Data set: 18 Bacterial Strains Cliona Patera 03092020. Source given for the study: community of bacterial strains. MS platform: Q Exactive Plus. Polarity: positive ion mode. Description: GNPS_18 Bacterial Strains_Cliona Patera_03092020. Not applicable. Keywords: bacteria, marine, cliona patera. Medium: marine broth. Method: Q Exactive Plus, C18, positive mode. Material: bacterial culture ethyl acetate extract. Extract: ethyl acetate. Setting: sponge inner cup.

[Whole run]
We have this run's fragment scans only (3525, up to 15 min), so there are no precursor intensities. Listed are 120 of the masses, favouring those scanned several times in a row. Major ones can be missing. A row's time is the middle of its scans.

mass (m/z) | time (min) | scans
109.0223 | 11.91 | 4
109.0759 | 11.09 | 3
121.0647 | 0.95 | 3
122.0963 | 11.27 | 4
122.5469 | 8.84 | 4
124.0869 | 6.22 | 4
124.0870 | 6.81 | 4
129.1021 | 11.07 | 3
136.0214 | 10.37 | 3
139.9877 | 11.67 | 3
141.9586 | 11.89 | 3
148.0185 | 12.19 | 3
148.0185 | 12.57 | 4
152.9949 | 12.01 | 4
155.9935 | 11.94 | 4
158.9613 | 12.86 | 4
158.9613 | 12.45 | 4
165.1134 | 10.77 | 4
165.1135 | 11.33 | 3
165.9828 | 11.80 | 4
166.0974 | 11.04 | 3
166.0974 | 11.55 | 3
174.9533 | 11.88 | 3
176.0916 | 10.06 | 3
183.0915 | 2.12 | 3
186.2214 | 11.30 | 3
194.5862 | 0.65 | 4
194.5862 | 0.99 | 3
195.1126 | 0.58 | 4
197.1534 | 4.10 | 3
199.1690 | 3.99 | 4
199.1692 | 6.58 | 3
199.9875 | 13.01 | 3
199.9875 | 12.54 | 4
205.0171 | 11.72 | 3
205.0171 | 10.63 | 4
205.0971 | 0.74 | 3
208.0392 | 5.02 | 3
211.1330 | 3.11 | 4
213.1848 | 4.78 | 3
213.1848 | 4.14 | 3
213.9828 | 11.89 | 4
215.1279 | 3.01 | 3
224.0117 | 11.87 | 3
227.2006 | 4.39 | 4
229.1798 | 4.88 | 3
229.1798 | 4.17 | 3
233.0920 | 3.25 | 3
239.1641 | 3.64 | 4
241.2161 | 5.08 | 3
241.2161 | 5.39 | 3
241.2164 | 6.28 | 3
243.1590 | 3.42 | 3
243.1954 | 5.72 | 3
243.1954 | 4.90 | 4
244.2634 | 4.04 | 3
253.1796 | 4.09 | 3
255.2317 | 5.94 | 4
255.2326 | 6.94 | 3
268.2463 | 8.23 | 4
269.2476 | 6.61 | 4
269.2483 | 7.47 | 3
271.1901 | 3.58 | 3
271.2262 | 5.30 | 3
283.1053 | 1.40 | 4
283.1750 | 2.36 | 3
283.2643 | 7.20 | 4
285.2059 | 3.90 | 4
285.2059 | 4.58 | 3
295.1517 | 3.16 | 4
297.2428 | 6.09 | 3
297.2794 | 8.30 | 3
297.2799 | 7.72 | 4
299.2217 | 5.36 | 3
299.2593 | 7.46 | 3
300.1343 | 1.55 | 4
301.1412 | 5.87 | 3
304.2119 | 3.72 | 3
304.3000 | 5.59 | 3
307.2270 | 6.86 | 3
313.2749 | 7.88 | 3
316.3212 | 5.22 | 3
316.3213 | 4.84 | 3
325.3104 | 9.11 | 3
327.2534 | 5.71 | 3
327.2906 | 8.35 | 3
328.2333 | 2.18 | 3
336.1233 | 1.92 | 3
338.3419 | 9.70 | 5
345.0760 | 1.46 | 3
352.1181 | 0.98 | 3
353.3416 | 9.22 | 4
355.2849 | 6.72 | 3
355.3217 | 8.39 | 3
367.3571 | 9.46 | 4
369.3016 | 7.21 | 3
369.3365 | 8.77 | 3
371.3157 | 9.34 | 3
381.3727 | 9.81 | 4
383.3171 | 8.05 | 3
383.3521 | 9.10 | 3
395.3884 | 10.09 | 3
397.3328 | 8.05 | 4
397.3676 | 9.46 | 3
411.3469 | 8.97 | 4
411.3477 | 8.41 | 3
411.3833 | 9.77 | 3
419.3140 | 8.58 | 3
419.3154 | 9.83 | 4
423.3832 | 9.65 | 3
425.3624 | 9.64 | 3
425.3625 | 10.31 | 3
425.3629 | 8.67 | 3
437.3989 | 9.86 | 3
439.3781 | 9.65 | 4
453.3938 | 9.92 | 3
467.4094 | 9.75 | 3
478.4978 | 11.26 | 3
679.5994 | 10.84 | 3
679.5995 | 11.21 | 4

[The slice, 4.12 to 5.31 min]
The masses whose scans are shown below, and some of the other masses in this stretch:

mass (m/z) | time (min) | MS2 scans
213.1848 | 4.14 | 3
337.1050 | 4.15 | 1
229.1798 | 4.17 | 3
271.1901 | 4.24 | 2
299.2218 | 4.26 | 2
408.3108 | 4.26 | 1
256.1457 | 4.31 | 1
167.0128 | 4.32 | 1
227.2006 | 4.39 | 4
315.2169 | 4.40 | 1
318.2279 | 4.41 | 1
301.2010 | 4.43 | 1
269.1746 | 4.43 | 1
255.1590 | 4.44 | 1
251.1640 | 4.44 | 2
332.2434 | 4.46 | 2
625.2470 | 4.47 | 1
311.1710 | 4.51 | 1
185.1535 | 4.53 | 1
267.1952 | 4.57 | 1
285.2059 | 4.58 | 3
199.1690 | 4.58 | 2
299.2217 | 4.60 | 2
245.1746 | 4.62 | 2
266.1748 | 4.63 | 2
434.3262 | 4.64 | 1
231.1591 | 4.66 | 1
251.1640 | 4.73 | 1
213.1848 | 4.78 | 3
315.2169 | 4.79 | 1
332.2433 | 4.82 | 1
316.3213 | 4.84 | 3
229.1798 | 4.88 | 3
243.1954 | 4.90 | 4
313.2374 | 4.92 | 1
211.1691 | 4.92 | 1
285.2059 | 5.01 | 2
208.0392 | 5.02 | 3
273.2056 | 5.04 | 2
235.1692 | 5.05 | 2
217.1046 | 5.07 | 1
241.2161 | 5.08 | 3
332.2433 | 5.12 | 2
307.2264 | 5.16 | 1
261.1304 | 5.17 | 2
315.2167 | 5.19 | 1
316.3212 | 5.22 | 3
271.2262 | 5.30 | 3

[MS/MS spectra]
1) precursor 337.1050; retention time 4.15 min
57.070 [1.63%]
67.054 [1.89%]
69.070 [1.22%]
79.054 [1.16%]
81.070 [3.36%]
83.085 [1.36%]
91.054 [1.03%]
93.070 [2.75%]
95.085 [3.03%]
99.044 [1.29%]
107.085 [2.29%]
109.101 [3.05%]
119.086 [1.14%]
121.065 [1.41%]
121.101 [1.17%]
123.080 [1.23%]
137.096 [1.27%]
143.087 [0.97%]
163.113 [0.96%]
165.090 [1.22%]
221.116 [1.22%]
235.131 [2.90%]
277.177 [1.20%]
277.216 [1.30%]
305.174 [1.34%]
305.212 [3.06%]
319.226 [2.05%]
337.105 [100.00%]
Ion formula probably C18H18NaO5+. The call may need more than this one scan.

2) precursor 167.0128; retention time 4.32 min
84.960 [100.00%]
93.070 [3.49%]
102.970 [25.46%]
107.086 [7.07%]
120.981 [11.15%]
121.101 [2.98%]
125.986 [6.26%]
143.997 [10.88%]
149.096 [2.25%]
Reads as inorganic or metal-containing ion.

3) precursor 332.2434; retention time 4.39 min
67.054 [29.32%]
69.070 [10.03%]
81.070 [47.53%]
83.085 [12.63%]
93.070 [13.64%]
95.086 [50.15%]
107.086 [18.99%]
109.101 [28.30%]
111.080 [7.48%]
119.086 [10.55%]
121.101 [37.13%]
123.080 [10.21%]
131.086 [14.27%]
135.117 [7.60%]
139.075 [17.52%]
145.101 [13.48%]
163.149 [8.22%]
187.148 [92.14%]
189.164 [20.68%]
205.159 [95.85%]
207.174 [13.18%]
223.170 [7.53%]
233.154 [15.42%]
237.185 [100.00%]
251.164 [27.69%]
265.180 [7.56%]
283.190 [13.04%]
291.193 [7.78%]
C17H34NO5+; most likely C17H30O5 as [M+NH4]+. No structure assigned.

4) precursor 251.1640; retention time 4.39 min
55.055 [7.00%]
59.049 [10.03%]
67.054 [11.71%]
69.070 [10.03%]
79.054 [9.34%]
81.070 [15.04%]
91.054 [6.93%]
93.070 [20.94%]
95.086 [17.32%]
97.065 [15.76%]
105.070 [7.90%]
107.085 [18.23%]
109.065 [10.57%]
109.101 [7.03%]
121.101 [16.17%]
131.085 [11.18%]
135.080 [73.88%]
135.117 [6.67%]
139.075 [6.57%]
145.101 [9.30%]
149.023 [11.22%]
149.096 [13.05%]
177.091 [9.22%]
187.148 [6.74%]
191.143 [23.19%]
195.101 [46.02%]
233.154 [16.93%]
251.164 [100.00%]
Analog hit: Dihydrojasmonic Acid | CCCCCC1C(=O)CCC1CC(=O)O | [M+H-H2O]+ | delta +56.0262 | +C3H4O. That gives C15H23O3+. The link is tentative.

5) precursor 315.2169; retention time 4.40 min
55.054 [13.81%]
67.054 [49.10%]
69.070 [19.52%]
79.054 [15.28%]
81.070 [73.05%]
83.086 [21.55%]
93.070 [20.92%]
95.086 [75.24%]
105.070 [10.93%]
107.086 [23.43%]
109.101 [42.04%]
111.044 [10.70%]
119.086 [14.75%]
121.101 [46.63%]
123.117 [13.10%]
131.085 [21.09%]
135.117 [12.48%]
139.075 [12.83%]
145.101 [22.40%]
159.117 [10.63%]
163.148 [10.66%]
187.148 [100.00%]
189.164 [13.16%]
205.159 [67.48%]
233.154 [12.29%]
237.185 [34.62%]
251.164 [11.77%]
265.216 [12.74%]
Elutes with scan 3, and the two masses fit one molecule, C17H30O5, as [M+NH4]+ there and [M+H]+ here. So this ion is probably C17H31O5+.

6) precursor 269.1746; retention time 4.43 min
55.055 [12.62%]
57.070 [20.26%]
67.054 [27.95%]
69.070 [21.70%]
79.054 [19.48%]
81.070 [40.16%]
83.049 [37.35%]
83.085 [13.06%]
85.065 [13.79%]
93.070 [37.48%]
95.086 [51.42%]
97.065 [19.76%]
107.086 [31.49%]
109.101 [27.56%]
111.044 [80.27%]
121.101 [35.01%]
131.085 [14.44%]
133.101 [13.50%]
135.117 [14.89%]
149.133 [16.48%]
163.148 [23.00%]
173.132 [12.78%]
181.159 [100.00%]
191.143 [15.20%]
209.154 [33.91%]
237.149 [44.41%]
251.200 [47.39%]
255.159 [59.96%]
Ion formula C15H25O4+; adduct and structure open.

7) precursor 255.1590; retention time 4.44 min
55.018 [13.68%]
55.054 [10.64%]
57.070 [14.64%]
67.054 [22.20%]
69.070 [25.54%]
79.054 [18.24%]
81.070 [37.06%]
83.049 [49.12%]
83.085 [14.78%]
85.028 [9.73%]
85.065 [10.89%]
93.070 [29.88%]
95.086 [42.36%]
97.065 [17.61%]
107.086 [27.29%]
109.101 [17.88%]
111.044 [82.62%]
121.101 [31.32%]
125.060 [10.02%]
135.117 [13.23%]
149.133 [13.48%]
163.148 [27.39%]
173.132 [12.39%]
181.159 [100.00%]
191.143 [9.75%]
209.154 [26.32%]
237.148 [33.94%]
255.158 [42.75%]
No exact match. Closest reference: FA 13:1;O2 ([M+H-H2O]+ 227.1642), shifted by +27.9949 (+CO). That gives C14H23O4+. Treat the relationship as a lead only.

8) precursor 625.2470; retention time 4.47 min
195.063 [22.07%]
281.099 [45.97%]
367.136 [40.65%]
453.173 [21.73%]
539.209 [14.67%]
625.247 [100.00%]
[M+Na]+ of C28H42O14; best candidate, uncertain: CC1CC(=O)OC(C)CC(=O)OC(C)CC(=O)OC(C)CC(=O)OC(C)CC(=O)OC(C)CC(=O)OC(C)CC(=O)O1. Class: Carboxylic acids and derivatives.
Possible structures for C28H42O14 [M+Na]+ (probability): CC1CC(=O)OC(C)CC(=O)OC(C)CC(=O)OC(C)CC(=O)OC(C)CC(=O)OC(C)CC(=O)OC(C)CC(=O)O1, p=0.59; CCC1OC(=O)C(CC)OC(=O)C(CC)OC(=O)C(CC)OC(=O)C(CC)OC(=O)C(CC)OC(=O)C(CC)OC1=O, p=0.06; other, p=0.35

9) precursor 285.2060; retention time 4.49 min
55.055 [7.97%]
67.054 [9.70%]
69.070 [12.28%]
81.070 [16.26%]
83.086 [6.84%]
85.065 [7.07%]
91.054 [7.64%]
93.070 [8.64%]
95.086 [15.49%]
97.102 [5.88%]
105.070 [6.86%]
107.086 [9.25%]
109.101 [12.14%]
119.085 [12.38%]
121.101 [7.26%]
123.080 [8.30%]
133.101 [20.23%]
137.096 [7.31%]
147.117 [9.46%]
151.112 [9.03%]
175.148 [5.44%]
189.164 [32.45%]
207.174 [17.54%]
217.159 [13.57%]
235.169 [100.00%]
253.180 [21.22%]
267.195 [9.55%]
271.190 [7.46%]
C16H29O4+; most likely C16H28O4 as [M+H]+. No structure assigned.

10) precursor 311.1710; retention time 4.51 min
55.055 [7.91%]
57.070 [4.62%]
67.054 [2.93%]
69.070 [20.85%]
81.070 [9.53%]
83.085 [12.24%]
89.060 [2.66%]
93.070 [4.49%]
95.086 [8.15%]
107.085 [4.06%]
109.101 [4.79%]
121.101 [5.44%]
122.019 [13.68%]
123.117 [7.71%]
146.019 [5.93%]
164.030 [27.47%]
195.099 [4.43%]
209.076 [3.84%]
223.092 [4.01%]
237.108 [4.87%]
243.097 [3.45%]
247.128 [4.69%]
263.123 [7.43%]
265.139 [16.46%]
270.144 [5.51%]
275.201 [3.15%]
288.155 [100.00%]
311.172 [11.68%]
Small ions: 95.086 C7H11+, 83.085 C6H11+, 81.070 C6H9+, 69.070 C5H9+, 55.055 C4H7+.

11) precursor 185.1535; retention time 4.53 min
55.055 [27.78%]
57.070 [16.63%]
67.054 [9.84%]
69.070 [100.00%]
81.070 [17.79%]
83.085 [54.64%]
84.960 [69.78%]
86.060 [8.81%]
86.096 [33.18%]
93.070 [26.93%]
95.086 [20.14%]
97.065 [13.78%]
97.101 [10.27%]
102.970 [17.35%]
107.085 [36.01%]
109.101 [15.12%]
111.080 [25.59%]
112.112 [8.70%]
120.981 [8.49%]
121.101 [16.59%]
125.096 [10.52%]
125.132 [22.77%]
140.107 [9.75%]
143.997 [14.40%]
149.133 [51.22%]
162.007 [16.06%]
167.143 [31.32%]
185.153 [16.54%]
Precursor loses H2O to 167.143, 2 H2O to 149.133, C2H4O2 to 125.132. Small ions: 167.143 C11H19O+, 125.132 C9H17+, 83.085 C6H11+, 69.070 C5H9+, 55.055 C4H7+.

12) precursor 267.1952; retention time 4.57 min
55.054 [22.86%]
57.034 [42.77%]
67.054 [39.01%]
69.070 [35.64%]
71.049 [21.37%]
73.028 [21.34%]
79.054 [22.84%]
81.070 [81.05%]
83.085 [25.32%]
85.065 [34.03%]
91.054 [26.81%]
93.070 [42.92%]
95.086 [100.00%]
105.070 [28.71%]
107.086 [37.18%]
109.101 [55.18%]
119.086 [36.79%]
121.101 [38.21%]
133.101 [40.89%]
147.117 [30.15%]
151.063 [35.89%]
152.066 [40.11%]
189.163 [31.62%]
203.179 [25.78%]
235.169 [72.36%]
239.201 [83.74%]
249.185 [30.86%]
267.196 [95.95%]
Comes out with scan 9, and the two masses fit one molecule, C16H28O4, as [M+H]+ there and [M+H-H2O]+ here. That would make the ion C16H27O3+.

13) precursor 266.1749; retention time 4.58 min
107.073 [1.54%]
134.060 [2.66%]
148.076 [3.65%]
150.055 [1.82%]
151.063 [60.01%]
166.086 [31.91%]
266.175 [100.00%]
C15H24NO3+; most likely C15H23NO3 as [M+H]+. No structure assigned. Class: Benzene and substituted derivatives.
Possible structures for C15H23NO3 [M+H]+ (probability): 2-butoxyethyl 4-(dimethylamino)benzoate, CCCCOCCOC(=O)c1ccc(N(C)C)cc1, p=0.46; 6-hydroxyhexyl 4-(dimethylamino)benzoate, CN(C)c1ccc(C(=O)OCCCCCCO)cc1, p=0.23; other, p=0.31

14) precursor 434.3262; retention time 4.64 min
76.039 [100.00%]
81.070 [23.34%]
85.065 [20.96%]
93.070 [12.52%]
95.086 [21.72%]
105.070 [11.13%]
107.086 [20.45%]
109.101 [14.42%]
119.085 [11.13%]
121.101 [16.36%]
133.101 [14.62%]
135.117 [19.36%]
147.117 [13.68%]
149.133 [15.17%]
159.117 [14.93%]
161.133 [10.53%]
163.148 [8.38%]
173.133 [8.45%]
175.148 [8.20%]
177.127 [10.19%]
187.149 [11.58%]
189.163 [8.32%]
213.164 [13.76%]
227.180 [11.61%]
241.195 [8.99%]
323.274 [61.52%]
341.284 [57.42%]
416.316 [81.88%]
[M+H]+ of Glycolithocholic acid (C26H43NO4); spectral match. CC(CCC(=O)NCC(=O)O)C1CCC2C3CCC4CC(O)CCC4(C)C3CCC12C. Class: Lipids and lipid-like molecules > Steroids and steroid derivatives.

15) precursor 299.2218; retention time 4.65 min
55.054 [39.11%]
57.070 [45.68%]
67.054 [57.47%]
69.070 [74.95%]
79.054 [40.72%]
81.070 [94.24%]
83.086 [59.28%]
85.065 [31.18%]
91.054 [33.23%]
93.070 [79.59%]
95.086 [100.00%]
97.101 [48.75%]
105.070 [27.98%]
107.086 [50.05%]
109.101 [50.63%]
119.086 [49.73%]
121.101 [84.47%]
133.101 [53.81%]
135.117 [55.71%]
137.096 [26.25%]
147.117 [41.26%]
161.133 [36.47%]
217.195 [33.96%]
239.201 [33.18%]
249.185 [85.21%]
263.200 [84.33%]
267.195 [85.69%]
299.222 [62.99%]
Ion formula C17H31O4+; adduct and structure open.

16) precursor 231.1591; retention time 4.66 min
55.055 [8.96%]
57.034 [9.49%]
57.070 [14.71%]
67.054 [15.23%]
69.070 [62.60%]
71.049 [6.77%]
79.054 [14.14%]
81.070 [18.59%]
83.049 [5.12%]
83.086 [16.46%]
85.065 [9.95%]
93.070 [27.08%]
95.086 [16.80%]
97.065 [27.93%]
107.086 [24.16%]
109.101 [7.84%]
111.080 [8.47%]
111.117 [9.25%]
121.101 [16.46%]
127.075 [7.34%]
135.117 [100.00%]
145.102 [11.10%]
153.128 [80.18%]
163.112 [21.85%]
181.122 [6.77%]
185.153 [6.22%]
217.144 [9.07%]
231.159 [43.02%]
Ion formula C12H23O4+; adduct and structure open.

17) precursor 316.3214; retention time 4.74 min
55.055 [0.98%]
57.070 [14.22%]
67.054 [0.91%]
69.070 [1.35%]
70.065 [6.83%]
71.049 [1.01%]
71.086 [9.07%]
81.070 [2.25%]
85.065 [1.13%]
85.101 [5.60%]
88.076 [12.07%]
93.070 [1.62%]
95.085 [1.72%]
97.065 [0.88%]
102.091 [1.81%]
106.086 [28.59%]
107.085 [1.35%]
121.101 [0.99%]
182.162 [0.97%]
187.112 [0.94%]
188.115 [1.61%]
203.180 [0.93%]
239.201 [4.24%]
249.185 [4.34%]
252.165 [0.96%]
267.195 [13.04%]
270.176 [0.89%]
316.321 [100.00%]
Ion formula C19H42NO2+; adduct and structure open.

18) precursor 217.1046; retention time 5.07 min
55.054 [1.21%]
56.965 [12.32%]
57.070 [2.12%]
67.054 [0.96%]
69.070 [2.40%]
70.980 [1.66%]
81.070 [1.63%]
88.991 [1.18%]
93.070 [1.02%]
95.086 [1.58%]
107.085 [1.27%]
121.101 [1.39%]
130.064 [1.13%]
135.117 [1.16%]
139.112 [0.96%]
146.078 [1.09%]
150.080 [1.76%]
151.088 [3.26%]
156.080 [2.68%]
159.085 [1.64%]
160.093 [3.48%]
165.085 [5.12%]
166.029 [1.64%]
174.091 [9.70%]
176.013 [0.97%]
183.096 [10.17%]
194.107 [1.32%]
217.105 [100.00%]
Small ions: 107.085 C8H11+, 93.070 C7H9+, 81.070 C6H9+, 57.070 C4H9+, 55.054 C4H7+.

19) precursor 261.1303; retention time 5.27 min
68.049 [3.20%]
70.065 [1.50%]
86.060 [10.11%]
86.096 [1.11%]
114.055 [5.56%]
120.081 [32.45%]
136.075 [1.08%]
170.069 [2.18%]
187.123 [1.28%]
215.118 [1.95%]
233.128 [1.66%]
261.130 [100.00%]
Small ions: 120.081 C8H10N+, 114.055 C5H8NO2+, 86.060 C4H8NO+, 68.049 C4H6N+. Often a marker: 120.081 (phenylalanine immonium); isomers are possible.

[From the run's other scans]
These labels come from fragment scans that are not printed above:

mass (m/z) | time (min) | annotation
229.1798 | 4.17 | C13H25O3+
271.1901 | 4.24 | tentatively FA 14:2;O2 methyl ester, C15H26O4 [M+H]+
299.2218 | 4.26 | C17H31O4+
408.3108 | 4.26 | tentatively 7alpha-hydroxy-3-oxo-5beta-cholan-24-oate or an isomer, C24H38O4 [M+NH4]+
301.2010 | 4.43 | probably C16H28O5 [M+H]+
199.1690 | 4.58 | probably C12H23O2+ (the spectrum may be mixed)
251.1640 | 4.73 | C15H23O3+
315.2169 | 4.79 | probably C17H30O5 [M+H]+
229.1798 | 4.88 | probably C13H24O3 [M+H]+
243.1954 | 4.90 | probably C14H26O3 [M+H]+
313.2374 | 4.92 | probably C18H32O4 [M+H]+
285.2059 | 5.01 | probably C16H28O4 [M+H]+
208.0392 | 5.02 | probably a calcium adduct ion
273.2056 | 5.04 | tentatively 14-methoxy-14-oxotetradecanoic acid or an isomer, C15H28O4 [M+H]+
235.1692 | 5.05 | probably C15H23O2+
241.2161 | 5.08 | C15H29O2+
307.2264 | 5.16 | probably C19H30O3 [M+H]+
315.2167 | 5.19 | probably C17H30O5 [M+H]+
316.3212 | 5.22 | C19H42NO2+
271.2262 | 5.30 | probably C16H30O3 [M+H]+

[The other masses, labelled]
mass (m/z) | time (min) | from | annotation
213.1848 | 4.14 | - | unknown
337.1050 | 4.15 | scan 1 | tentatively C18H18NaO5+
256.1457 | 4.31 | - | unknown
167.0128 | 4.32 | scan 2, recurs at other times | probably an inorganic or metal-containing ion (perhaps background, or a peak's tail)
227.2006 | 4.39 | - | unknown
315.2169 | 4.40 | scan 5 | probably C17H30O5 [M+H]+
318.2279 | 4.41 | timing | probably [M+NH4]+ of the molecule that gives 301.2010 (C16H28O5)
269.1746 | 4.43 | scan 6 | C15H25O4+
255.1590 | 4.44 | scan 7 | C14H23O4+
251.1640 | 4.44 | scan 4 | C15H23O3+
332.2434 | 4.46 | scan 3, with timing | probably [M+NH4]+ of the molecule that gives 315.2169 (C17H30O5)
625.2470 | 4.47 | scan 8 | tentatively CC1CC(=O)OC(C)CC(=O)OC(C)CC(=O)OC(C)CC(=O)OC(C)CC(=O)OC(C)CC(=O)OC(C)CC(=O)O1, C28H42O14 [M+Na]+, usually a lab contaminant
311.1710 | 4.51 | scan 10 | unknown
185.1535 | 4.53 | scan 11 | unknown
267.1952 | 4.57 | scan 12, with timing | probably [M+H-H2O]+ of the molecule that gives 285.2059 (C16H28O4)
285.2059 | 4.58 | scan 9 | probably C16H28O4 [M+H]+
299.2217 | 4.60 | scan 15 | C17H31O4+
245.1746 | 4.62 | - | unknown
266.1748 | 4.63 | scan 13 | probably C15H23NO3 [M+H]+
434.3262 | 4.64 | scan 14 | putatively Glycolithocholic acid, C26H43NO4 [M+H]+
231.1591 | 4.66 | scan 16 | C12H23O4+
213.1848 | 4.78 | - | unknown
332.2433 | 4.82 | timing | probably [M+NH4]+ of the molecule that gives 315.2169 (C17H30O5)
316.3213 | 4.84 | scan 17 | C19H42NO2+
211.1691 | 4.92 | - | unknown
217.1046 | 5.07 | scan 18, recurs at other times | unknown (perhaps background, or a peak's tail)
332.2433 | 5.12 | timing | probably [M+NH4]+ of the molecule that gives 315.2167 (C17H30O5)
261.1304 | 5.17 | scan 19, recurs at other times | unknown (perhaps background, or a peak's tail)

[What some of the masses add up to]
- At 4.40 min, 2 masses probably come from one molecule, C17H30O5: 315.2169 [M+H]+ and 332.2434 [M+NH4]+.
- At 4.43 min, 2 masses probably come from one molecule, C16H28O5: 301.2010 [M+H]+ and 318.2279 [M+NH4]+.
- At 4.58 min, 2 masses probably come from one molecule, C16H28O4: 285.2059 [M+H]+ and 267.1952 [M+H-H2O]+.
- At 4.79 min, 2 masses probably come from one molecule, C17H30O5: 315.2169 [M+H]+ and 332.2433 [M+NH4]+.
- At 5.19 min, 2 masses probably come from one molecule, C17H30O5: 315.2167 [M+H]+ and 332.2433 [M+NH4]+.